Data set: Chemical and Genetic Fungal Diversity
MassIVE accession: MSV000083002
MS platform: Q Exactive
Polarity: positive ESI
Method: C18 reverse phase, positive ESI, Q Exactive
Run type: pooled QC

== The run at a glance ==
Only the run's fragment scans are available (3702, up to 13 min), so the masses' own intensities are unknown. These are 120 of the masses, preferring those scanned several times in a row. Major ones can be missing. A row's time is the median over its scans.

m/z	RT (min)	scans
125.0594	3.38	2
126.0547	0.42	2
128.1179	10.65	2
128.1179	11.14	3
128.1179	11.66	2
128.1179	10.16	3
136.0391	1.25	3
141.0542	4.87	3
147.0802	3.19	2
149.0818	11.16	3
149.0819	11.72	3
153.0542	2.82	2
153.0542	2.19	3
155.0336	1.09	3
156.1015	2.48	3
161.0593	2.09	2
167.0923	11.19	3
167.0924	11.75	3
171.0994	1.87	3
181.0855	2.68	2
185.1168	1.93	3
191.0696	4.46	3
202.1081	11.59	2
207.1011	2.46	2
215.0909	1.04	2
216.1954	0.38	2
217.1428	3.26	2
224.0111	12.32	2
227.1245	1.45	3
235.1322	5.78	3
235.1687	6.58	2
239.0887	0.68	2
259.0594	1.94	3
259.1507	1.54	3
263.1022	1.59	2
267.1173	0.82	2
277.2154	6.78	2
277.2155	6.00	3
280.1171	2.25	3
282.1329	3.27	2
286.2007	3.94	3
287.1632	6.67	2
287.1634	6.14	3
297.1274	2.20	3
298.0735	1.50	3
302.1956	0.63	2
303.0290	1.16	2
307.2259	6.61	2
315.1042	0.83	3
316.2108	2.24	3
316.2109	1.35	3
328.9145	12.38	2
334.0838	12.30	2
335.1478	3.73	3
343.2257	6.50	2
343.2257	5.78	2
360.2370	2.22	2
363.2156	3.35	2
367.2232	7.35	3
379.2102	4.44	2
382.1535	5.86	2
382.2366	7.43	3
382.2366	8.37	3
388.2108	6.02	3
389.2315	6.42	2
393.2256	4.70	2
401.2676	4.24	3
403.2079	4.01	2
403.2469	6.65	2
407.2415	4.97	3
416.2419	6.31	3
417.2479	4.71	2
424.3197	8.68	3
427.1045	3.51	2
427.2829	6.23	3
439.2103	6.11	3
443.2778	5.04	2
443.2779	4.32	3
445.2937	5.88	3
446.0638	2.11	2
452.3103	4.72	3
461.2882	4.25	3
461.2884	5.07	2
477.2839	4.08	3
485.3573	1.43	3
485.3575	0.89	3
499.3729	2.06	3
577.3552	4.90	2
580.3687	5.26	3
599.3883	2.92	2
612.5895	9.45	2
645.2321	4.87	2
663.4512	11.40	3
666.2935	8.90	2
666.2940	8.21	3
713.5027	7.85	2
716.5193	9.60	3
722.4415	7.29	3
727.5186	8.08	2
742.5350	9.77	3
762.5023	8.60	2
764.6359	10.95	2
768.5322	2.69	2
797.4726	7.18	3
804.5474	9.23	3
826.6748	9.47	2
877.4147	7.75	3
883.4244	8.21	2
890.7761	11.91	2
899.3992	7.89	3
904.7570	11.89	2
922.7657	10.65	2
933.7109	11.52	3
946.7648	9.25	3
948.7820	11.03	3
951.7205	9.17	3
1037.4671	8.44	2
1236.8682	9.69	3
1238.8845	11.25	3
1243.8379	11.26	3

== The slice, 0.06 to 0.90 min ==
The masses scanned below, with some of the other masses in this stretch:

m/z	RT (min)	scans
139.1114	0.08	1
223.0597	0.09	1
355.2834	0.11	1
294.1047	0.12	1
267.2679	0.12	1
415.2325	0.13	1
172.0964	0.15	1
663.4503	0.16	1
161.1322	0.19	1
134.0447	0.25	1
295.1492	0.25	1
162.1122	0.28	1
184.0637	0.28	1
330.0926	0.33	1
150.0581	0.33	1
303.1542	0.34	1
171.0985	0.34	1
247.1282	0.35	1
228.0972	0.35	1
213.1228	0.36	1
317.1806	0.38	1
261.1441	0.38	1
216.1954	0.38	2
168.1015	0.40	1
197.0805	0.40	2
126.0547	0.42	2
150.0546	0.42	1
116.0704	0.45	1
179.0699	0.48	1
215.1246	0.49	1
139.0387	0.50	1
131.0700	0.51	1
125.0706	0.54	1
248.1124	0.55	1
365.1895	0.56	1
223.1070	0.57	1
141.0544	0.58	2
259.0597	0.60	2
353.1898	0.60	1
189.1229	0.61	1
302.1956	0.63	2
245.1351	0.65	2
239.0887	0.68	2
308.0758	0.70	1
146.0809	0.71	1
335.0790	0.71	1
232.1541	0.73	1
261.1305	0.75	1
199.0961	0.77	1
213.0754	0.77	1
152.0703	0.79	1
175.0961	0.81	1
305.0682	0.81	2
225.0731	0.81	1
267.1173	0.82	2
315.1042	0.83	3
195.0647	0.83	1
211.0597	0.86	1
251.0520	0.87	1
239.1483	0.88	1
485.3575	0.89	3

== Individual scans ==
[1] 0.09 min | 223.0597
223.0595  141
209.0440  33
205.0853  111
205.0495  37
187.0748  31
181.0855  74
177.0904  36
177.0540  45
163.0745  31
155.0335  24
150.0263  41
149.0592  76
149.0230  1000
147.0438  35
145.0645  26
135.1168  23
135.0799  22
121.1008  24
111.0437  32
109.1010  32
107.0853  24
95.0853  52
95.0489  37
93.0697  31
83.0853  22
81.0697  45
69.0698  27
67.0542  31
C11H11O5+; most likely C11H10O5 as [M+H]+. No structure assigned.
Peak formulas, by exact mass:
m/z 223.0595 C11H11O5+ precursor
m/z 177.0540 C10H9O3+ loss of CH2O2
m/z 149.0592 C9H9O2+ loss of C2H2O3
m/z 149.0230 C8H5O3+ loss of C3H6O2

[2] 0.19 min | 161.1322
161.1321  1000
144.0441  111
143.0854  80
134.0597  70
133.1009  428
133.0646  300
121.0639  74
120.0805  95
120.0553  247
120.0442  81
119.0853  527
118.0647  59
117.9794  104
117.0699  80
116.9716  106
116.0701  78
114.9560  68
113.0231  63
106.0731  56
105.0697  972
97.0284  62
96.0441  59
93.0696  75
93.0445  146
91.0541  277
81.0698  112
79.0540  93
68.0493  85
The ion is C12H17+.
Peak formulas, by exact mass:
m/z 161.1321 C12H17+ precursor
m/z 133.1009 C10H13+ loss of C2H4
m/z 119.0853 C9H11+ loss of C3H6
m/z 117.0699 C9H9+ loss of C3H8
m/z 105.0697 C8H9+ loss of C4H8
m/z 93.0696 C7H9+ loss of C5H8
m/z 91.0541 C7H7+ loss of C5H10
m/z 81.0698 C6H9+ loss of C6H8
m/z 79.0540 C6H7+ loss of C6H10

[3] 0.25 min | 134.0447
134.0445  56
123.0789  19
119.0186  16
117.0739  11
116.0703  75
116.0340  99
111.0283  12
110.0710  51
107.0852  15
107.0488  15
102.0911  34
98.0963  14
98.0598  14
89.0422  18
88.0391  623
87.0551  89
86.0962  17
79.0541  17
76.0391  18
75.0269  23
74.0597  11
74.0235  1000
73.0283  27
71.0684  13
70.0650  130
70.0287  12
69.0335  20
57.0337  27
The ion is C4H8NO4+. Class: Carboxylic acids and derivatives.
Peak formulas, by exact mass:
m/z 134.0445 C4H8NO4+ precursor
m/z 116.0340 C4H6NO3+ loss of H2O
m/z 88.0391 C3H6NO2+ loss of CH2O2
m/z 74.0235 C2H4NO2+ loss of C2H4O2

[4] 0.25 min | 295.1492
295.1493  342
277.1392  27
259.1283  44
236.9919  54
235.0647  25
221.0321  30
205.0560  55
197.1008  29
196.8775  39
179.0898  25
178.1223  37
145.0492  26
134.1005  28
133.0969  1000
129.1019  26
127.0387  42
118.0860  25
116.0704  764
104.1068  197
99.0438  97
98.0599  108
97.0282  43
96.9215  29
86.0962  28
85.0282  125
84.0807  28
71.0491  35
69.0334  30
C11H23N2O7+; most likely C11H22N2O7 as [M+H]+. No structure assigned.
Peak formulas, by exact mass:
m/z 295.1493 C11H23N2O7+ precursor
m/z 259.1283 C11H19N2O5+ loss of 2 H2O
m/z 133.0969 C5H13N2O2+
m/z 127.0387 C6H7O3+
m/z 116.0704 C5H10NO2+
m/z 104.1068 C5H14NO+
m/z 99.0438 C5H7O2+
m/z 98.0599 C5H8NO+
m/z 97.0282 C5H5O2+
m/z 85.0282 C4H5O2+

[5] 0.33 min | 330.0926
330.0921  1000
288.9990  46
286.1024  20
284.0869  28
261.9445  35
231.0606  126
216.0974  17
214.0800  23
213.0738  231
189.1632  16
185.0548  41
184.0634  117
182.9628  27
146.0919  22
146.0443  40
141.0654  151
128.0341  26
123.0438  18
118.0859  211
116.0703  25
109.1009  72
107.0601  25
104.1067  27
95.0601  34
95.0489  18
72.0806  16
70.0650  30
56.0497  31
Best formula C12H15N3O8 as [M+H]+; not identified further.
Peak formulas, by exact mass:
m/z 330.0921 C12H16N3O8+ precursor
m/z 286.1024 C11H16N3O6+ loss of CO2
m/z 284.0869 C11H14N3O6+ loss of CH2O2
m/z 231.0606 C8H11N2O6+ loss of C4H5NO2
m/z 216.0974 C8H14N3O4+
m/z 213.0738 C8H11N3O4+•
m/z 185.0548 C7H9N2O4+
m/z 184.0634 C11H8N2O+•
m/z 146.0919 C5H12N3O2+
m/z 146.0443 C5H8NO4+
m/z 141.0654 C6H9N2O2+
m/z 128.0341 C5H6NO3+
m/z 123.0438 C7H7O2+
m/z 118.0859 C5H12NO2+
m/z 116.0703 C5H10NO2+
m/z 109.1009 C8H13+
m/z 107.0601 C6H7N2+
m/z 95.0601 C5H7N2+
m/z 95.0489 C6H7O+
m/z 72.0806 C4H10N+
m/z 70.0650 C4H8N+
m/z 56.0497 C3H6N+

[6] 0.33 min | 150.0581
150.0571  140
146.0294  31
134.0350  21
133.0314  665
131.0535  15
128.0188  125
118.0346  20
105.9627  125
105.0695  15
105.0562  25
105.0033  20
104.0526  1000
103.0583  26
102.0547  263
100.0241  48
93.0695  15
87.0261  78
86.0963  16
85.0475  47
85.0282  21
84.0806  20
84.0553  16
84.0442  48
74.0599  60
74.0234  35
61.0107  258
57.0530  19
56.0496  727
Neutral formula C5H11NO2S ([M+H]+); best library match Methionine, SMILES CSCCC(N)C(=O)O. Belongs to Carboxylic acids and derivatives.
Peak formulas, by exact mass:
m/z 150.0571 C5H12NO2S+ precursor
m/z 133.0314 C5H9O2S+ loss of NH3
m/z 104.0526 C4H10NS+ loss of CH2O2
m/z 102.0547 C4H8NO2+ loss of CH4S
m/z 87.0261 C4H7S+ loss of CH5NO2
m/z 85.0282 C4H5O2+
m/z 84.0442 C4H6NO+
m/z 74.0599 C3H8NO+ loss of C2H4OS
m/z 74.0234 C2H4NO2+ loss of C3H8S
m/z 61.0107 C2H5S+ loss of C3H7NO2
m/z 56.0496 C3H6N+ loss of C2H6O2S

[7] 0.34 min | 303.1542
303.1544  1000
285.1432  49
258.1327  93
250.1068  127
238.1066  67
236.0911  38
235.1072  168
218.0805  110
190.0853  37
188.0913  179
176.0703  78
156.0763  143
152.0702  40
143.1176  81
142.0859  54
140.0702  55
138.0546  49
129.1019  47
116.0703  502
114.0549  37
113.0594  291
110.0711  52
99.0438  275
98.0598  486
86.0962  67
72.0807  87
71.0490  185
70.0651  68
The ion is C13H23N2O6+.
Peak formulas, by exact mass:
m/z 303.1544 C13H23N2O6+ precursor
m/z 285.1432 C13H21N2O5+ loss of H2O
m/z 258.1327 C12H20NO5+ loss of CH3NO
m/z 250.1068 C13H16NO4+ loss of 2 H2O + NH3
m/z 238.1066 C12H16NO4+
m/z 236.0911 C12H14NO4+
m/z 235.1072 C12H15N2O3+
m/z 218.0805 C12H12NO3+
m/z 190.0853 C11H12NO2+
m/z 188.0913 C8H14NO4+
m/z 176.0703 C10H10NO2+
m/z 152.0702 C8H10NO2+
m/z 143.1176 C7H15N2O+
m/z 142.0859 C7H12NO2+
m/z 140.0702 C7H10NO2+
m/z 138.0546 C7H8NO2+
m/z 129.1019 C6H13N2O+
m/z 116.0703 C5H10NO2+
m/z 114.0549 C5H8NO2+
m/z 113.0594 C6H9O2+
m/z 99.0438 C5H7O2+
m/z 98.0598 C5H8NO+
m/z 86.0962 C5H12N+
m/z 72.0807 C4H10N+
m/z 71.0490 C4H7O+
m/z 70.0651 C4H8N+

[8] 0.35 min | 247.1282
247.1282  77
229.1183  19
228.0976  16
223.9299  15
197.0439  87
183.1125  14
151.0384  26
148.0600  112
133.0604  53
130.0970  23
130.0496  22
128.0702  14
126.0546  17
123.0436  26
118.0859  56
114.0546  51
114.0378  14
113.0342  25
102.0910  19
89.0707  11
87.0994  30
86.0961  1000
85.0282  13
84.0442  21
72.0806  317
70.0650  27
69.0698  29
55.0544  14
[M+H]+ of C10H18N2O5; a weak lead is Val-Glu, CC(C)C(N)C(=O)NC(CCC(=O)O)C(=O)O or something close to it. Class: Carboxylic acids and derivatives.
Peak formulas, by exact mass:
m/z 247.1282 C10H19N2O5+ precursor
m/z 148.0600 C5H10NO4+ loss of C5H9NO
m/z 133.0604 C4H9N2O3+
m/z 118.0859 C5H12NO2+
m/z 114.0546 C5H8NO2+
m/z 86.0961 C5H12N+
m/z 72.0806 C4H10N+

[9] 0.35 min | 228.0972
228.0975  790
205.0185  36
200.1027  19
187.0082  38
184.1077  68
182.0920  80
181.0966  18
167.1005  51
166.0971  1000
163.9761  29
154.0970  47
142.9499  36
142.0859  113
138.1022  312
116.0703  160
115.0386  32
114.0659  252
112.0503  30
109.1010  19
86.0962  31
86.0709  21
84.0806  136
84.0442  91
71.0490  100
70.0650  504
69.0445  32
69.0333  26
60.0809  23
C9H14N3O4+; most likely C9H13N3O4 as [M+H]+. No structure assigned.
Peak formulas, by exact mass:
m/z 228.0975 C9H14N3O4+ precursor
m/z 184.1077 C8H14N3O2+ loss of CO2
m/z 182.0920 C8H12N3O2+ loss of CH2O2
m/z 166.0971 C8H12N3O+ loss of CH2O3
m/z 154.0970 C7H12N3O+ loss of C2H2O3
m/z 142.0859 C7H12NO2+ loss of C2H2N2O2
m/z 138.1022 C7H12N3+ loss of C2H2O4
m/z 116.0703 C5H10NO2+
m/z 114.0659 C4H8N3O+
m/z 84.0806 C5H10N+
m/z 84.0442 C4H6NO+
m/z 71.0490 C4H7O+
m/z 70.0650 C4H8N+

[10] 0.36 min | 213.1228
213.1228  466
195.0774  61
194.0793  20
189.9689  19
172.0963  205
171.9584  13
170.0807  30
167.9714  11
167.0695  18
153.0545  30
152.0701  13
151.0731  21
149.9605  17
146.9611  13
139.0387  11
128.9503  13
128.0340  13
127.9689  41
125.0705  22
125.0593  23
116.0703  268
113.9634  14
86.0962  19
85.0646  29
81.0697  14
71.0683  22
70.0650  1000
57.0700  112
C10H17N2O3+; most likely C10H16N2O3 as [M+H]+. No structure assigned. Class: Carboxylic acids and derivatives.
Peak formulas, by exact mass:
m/z 213.1228 C10H17N2O3+ precursor
m/z 172.0963 C8H14NO3+ loss of C2H3N
m/z 116.0703 C5H10NO2+ loss of C5H7NO
m/z 70.0650 C4H8N+
m/z 57.0700 C4H9+
Ranked candidates for C10H16N2O3 [M+H]+:
Pro-Pro, O=C(O)C1CCCN1C(=O)C1CCCN1 (0.26)
other (0.74)

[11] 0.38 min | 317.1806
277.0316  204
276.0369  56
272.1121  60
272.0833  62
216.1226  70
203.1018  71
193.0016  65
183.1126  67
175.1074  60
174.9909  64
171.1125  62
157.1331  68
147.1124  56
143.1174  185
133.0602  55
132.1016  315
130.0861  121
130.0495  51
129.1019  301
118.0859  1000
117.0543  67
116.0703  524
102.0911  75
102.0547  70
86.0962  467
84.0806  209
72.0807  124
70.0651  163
C13H25N4O5+; most likely C13H24N4O5 as [M+H]+. No structure assigned.
Peak formulas, by exact mass:
m/z 216.1226 C10H18NO4+
m/z 203.1018 C8H15N2O4+
m/z 183.1126 C9H15N2O2+
m/z 175.1074 C7H15N2O3+
m/z 171.1125 C8H15N2O2+
m/z 157.1331 C8H17N2O+
m/z 147.1124 C6H15N2O2+
m/z 143.1174 C7H15N2O+
m/z 133.0602 C4H9N2O3+
m/z 132.1016 C6H14NO2+
m/z 130.0861 C6H12NO2+
m/z 130.0495 C5H8NO3+
m/z 129.1019 C6H13N2O+
m/z 118.0859 C5H12NO2+
m/z 117.0543 C5H9O3+
m/z 116.0703 C5H10NO2+
m/z 102.0911 C5H12NO+
m/z 102.0547 C4H8NO2+
m/z 86.0962 C5H12N+
m/z 84.0806 C5H10N+
m/z 72.0807 C4H10N+
m/z 70.0651 C4H8N+

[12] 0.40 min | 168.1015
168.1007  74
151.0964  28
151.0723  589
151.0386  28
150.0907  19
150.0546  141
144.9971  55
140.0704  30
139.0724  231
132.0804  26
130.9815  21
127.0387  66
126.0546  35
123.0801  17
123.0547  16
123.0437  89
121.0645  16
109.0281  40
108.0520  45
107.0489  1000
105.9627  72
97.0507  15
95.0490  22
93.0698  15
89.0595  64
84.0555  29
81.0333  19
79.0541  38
The ion is C9H14NO2+.
Peak formulas, by exact mass:
m/z 168.1007 C9H14NO2+ precursor
m/z 123.0437 C7H7O2+ loss of C2H7N
m/z 107.0489 C7H7O+ loss of C2H7NO

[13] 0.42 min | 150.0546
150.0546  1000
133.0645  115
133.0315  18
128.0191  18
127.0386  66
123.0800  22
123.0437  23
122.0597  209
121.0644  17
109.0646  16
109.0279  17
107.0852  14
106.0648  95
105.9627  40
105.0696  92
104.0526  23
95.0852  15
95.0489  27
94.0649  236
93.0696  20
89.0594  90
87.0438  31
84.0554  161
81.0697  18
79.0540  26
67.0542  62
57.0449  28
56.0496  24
The ion is C8H8NO2+.
Peak formulas, by exact mass:
m/z 150.0546 C8H8NO2+ precursor
m/z 123.0437 C7H7O2+ loss of HCN
m/z 122.0597 C7H8NO+ loss of CO
m/z 109.0279 C6H5O2+ loss of C2H3N
m/z 106.0648 C7H8N+ loss of CO2
m/z 95.0489 C6H7O+ loss of C2HNO
m/z 94.0649 C6H8N+ loss of C2O2
m/z 79.0540 C6H7+ loss of C2HNO2
m/z 67.0542 C5H7+ loss of C3HNO2

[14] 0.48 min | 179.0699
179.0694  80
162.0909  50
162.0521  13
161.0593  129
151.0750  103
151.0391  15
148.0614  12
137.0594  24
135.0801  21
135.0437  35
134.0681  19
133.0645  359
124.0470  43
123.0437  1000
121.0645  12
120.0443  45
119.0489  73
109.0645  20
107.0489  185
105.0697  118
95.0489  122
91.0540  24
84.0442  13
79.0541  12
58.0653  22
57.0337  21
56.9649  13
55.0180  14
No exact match. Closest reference: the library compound, O=C1CCc2ccc(O)cc2O1 ([M+H]+ 165.0546), shifted by +14.0157 (+CH2). 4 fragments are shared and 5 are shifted. So [M+H]+ of C10H10O3. The formula is firmer than the structure.
Peak formulas, by exact mass:
m/z 179.0694 C10H11O3+ precursor
m/z 161.0593 C10H9O2+ loss of H2O
m/z 151.0750 C9H11O2+ loss of CO
m/z 137.0594 C8H9O2+ loss of C2H2O
m/z 135.0801 C9H11O+ loss of CO2
m/z 133.0645 C9H9O+ loss of CH2O2
m/z 123.0437 C7H7O2+ loss of C3H4O
m/z 121.0645 C8H9O+ loss of C2H2O2
m/z 119.0489 C8H7O+ loss of C2H4O2
m/z 109.0645 C7H9O+ loss of C3H2O2
m/z 105.0697 C8H9+ loss of C2H2O3
m/z 95.0489 C6H7O+ loss of C4H4O2

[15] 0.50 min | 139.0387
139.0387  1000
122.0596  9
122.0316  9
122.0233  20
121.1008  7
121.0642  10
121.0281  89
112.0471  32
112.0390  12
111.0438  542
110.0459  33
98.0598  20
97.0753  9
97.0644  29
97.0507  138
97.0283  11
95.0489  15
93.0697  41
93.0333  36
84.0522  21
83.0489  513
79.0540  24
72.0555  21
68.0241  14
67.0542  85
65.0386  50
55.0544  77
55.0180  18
Level 3: related to the [M+H]+ ion of 4-Methylcatechol, Cc1ccc(O)c(O)c1, with +O -H2 (+13.9793 Da). 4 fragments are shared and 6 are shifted. Formula C7H6O3, [M+H]+. The scaffold is a hypothesis.
Peak formulas, by exact mass:
m/z 139.0387 C7H7O3+ precursor
m/z 121.0281 C7H5O2+ loss of H2O
m/z 111.0438 C6H7O2+ loss of CO
m/z 97.0283 C5H5O2+ loss of C2H2O
m/z 95.0489 C6H7O+ loss of CO2
m/z 93.0333 C6H5O+ loss of CH2O2
m/z 83.0489 C5H7O+ loss of C2O2
m/z 67.0542 C5H7+ loss of C2O3
m/z 55.0544 C4H7+ loss of C3O3
m/z 55.0180 C3H3O+ loss of C4H4O2

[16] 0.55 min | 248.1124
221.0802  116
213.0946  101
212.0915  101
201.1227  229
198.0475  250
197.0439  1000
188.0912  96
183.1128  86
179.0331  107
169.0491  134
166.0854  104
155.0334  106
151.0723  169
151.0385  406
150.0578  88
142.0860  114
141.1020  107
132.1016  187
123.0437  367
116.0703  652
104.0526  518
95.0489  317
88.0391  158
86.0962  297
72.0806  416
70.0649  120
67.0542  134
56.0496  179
C10H18NO6+; most likely C10H17NO6 as [M+H]+. No structure assigned. This scan alone may not settle the call.
Peak formulas, by exact mass:
m/z 212.0915 C10H14NO4+ loss of 2 H2O
m/z 188.0912 C8H14NO4+ loss of C2H4O2
m/z 169.0491 C8H9O4+
m/z 166.0854 C9H12NO2+
m/z 155.0334 C7H7O4+
m/z 151.0385 C8H7O3+
m/z 142.0860 C7H12NO2+
m/z 132.1016 C6H14NO2+
m/z 123.0437 C7H7O2+
m/z 116.0703 C5H10NO2+
m/z 95.0489 C6H7O+
m/z 88.0391 C3H6NO2+
m/z 86.0962 C5H12N+
m/z 72.0806 C4H10N+
m/z 70.0649 C4H8N+
m/z 67.0542 C5H7+
m/z 56.0496 C3H6N+

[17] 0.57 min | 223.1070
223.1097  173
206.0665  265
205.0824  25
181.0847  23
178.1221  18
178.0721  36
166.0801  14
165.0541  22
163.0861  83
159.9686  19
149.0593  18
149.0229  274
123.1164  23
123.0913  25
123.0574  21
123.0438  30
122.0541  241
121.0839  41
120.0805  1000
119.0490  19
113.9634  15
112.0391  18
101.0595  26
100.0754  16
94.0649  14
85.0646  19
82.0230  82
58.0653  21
C11H15N2O3+; most likely C11H14N2O3 as [M+H]+. No structure assigned.
Peak formulas, by exact mass:
m/z 223.1097 C11H15N2O3+ precursor
m/z 163.0861 C9H11N2O+ loss of C2H4O2
m/z 149.0229 C8H5O3+ loss of C3H10N2
m/z 120.0805 C8H10N+

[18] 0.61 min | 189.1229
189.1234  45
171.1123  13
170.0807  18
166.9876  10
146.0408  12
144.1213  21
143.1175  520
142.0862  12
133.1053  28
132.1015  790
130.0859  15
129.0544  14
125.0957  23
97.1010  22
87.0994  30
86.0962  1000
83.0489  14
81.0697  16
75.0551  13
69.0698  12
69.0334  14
C8H17N2O3+; most likely C8H16N2O3 as [M+H]+. No structure assigned. Class: Carboxylic acids and derivatives.
Peak formulas, by exact mass:
m/z 189.1234 C8H17N2O3+ precursor
m/z 143.1175 C7H15N2O+ loss of CH2O2
m/z 132.1015 C6H14NO2+ loss of C2H3NO
m/z 86.0962 C5H12N+
Ranked candidates for C8H16N2O3 [M+H]+:
Gly-Ile, CCC(C)C(NC(=O)CN)C(=O)O (0.15)
Gly-Leu, CC(C)CC(NC(=O)CN)C(=O)O (0.12)
other (0.73)

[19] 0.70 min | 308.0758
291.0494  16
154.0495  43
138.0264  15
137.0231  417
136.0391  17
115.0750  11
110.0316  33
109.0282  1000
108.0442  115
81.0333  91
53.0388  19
The ion is C14H14NO7+.
Peak formulas, by exact mass:
m/z 154.0495 C7H8NO3+
m/z 137.0231 C7H5O3+
m/z 109.0282 C6H5O2+
m/z 108.0442 C6H6NO+
m/z 81.0333 C5H5O+

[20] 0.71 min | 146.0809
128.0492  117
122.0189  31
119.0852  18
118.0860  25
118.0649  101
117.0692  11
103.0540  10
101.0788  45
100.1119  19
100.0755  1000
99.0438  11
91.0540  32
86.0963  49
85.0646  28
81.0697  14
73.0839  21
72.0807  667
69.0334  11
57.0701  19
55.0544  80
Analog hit: Gly-Val | CC(C)C(NC(=O)CN)C(=O)O | [M+H]+ | delta -29.0265 | -CH3N. (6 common, 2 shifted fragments) So [M+H]+ of C6H11NO3. The formula is firmer than the structure.
Peak formulas, by exact mass:
m/z 118.0860 C5H12NO2+ loss of CO
m/z 100.0755 C5H10NO+ loss of CH2O2
m/z 99.0438 C5H7O2+ loss of CH5NO
m/z 72.0807 C4H10N+ loss of C2H2O3
m/z 69.0334 C4H5O+ loss of C2H7NO2
m/z 57.0701 C4H9+ loss of C2H3NO3
m/z 55.0544 C4H7+ loss of C2H5NO3

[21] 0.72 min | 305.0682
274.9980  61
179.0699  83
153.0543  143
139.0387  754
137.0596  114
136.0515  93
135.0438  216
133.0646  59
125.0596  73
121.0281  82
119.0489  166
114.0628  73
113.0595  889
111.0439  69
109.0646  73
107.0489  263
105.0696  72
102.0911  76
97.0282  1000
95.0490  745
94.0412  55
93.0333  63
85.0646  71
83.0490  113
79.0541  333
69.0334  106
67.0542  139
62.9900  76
Tentative composition C12H17O7S+. Another ion of the same compound would help confirm this.
Peak formulas, by exact mass:
m/z 179.0699 C10H11O3+
m/z 153.0543 C8H9O3+
m/z 139.0387 C7H7O3+
m/z 137.0596 C8H9O2+
m/z 135.0438 C8H7O2+
m/z 133.0646 C9H9O+
m/z 125.0596 C7H9O2+
m/z 121.0281 C7H5O2+
m/z 119.0489 C8H7O+
m/z 113.0595 C6H9O2+
m/z 111.0439 C6H7O2+
m/z 109.0646 C7H9O+
m/z 107.0489 C7H7O+
m/z 105.0696 C8H9+
m/z 97.0282 C5H5O2+
m/z 95.0490 C6H7O+
m/z 93.0333 C6H5O+
m/z 85.0646 C5H9O+
m/z 83.0490 C5H7O+
m/z 79.0541 C6H7+
m/z 69.0334 C4H5O+
m/z 67.0542 C5H7+
m/z 62.9900 CH3OS+

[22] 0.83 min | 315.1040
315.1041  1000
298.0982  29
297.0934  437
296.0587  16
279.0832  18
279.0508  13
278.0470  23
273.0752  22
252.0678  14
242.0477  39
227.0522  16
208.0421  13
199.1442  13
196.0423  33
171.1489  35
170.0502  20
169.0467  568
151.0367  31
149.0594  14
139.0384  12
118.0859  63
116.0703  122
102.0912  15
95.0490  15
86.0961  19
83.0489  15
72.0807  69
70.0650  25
The ion is C12H20NaO8+. This scan alone may not settle the call.
Peak formulas, by exact mass:
m/z 315.1041 C12H20NaO8+ precursor
m/z 297.0934 C12H18NaO7+ loss of H2O
m/z 169.0467 C6H10NaO4+
m/z 151.0367 C6H8NaO3+

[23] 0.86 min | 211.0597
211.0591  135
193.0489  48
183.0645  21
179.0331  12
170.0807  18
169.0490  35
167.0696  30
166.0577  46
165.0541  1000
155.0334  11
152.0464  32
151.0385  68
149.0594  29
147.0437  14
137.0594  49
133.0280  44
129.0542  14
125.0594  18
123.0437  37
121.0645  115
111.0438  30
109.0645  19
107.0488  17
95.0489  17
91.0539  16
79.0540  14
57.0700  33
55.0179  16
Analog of methyl 4,6-dihydroxy-2,3-dimethylbenzoate (COC(=O)c1c(O)cc(O)c(C)c1C); mass difference +13.9793, +O -H2. 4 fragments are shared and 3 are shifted. Likely C10H10O5, observed as [M+H]+. Treat the relationship as a lead only.
Peak formulas, by exact mass:
m/z 211.0591 C10H11O5+ precursor
m/z 179.0331 C9H7O4+ loss of CH4O
m/z 165.0541 C9H9O3+ loss of CH2O2
m/z 151.0385 C8H7O3+ loss of C2H4O2
m/z 137.0594 C8H9O2+ loss of C2H2O3
m/z 123.0437 C7H7O2+ loss of C3H4O3
m/z 109.0645 C7H9O+
m/z 107.0488 C7H7O+
m/z 95.0489 C6H7O+
m/z 91.0539 C7H7+

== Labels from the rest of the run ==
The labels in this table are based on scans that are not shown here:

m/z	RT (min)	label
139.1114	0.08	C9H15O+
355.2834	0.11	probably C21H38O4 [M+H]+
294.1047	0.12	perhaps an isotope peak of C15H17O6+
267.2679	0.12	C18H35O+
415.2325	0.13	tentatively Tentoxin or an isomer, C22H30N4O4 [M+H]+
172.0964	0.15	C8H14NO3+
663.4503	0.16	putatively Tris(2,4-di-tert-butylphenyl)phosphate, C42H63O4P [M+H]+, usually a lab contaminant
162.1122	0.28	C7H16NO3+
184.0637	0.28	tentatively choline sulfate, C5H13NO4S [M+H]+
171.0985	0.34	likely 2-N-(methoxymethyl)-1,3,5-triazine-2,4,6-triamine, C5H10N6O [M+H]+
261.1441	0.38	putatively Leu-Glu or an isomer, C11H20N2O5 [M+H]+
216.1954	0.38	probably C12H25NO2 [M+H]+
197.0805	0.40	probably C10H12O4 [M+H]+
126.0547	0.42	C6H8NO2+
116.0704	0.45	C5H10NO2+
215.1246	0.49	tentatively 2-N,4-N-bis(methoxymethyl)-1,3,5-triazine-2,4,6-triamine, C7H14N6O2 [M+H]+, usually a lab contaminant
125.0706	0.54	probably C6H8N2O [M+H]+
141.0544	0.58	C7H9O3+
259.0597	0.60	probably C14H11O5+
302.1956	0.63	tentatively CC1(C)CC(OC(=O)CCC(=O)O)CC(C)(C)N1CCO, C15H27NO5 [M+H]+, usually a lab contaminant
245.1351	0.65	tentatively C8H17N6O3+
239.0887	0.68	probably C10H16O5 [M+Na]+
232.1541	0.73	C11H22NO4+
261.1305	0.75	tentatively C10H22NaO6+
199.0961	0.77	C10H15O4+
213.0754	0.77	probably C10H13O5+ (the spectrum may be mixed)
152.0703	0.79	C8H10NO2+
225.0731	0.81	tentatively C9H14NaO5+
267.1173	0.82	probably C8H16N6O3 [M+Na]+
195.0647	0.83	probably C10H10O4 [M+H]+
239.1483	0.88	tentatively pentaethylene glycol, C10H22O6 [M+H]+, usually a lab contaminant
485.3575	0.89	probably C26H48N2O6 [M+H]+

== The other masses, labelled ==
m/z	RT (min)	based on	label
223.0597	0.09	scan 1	probably C11H10O5 [M+H]+
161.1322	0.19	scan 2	C12H17+
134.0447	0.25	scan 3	C4H8NO4+
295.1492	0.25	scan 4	probably C11H22N2O7 [M+H]+
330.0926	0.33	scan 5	probably C12H15N3O8 [M+H]+
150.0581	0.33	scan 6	putatively Methionine, C5H11NO2S [M+H]+
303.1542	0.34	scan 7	C13H23N2O6+
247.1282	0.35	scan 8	tentatively Val-Glu or an isomer, C10H18N2O5 [M+H]+
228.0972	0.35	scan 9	probably C9H13N3O4 [M+H]+
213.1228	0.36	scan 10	probably C10H16N2O3 [M+H]+
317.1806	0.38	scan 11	probably C13H24N4O5 [M+H]+
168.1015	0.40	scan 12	C9H14NO2+
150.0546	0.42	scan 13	C8H8NO2+
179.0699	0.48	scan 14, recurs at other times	probably C10H10O3 [M+H]+ (perhaps background, or a peak's tail)
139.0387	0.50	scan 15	probably C7H6O3 [M+H]+
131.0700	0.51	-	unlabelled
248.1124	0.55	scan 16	probably C10H17NO6 [M+H]+
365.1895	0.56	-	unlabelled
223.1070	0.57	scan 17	probably C11H14N2O3 [M+H]+
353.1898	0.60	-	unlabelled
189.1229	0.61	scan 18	probably C8H16N2O3 [M+H]+
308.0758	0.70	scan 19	C14H14NO7+
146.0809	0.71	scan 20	probably C6H11NO3 [M+H]+
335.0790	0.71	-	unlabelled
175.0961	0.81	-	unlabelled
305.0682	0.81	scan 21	tentatively C12H17O7S+
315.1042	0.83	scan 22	probably C12H20NaO8+
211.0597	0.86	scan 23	probably C10H10O5 [M+H]+
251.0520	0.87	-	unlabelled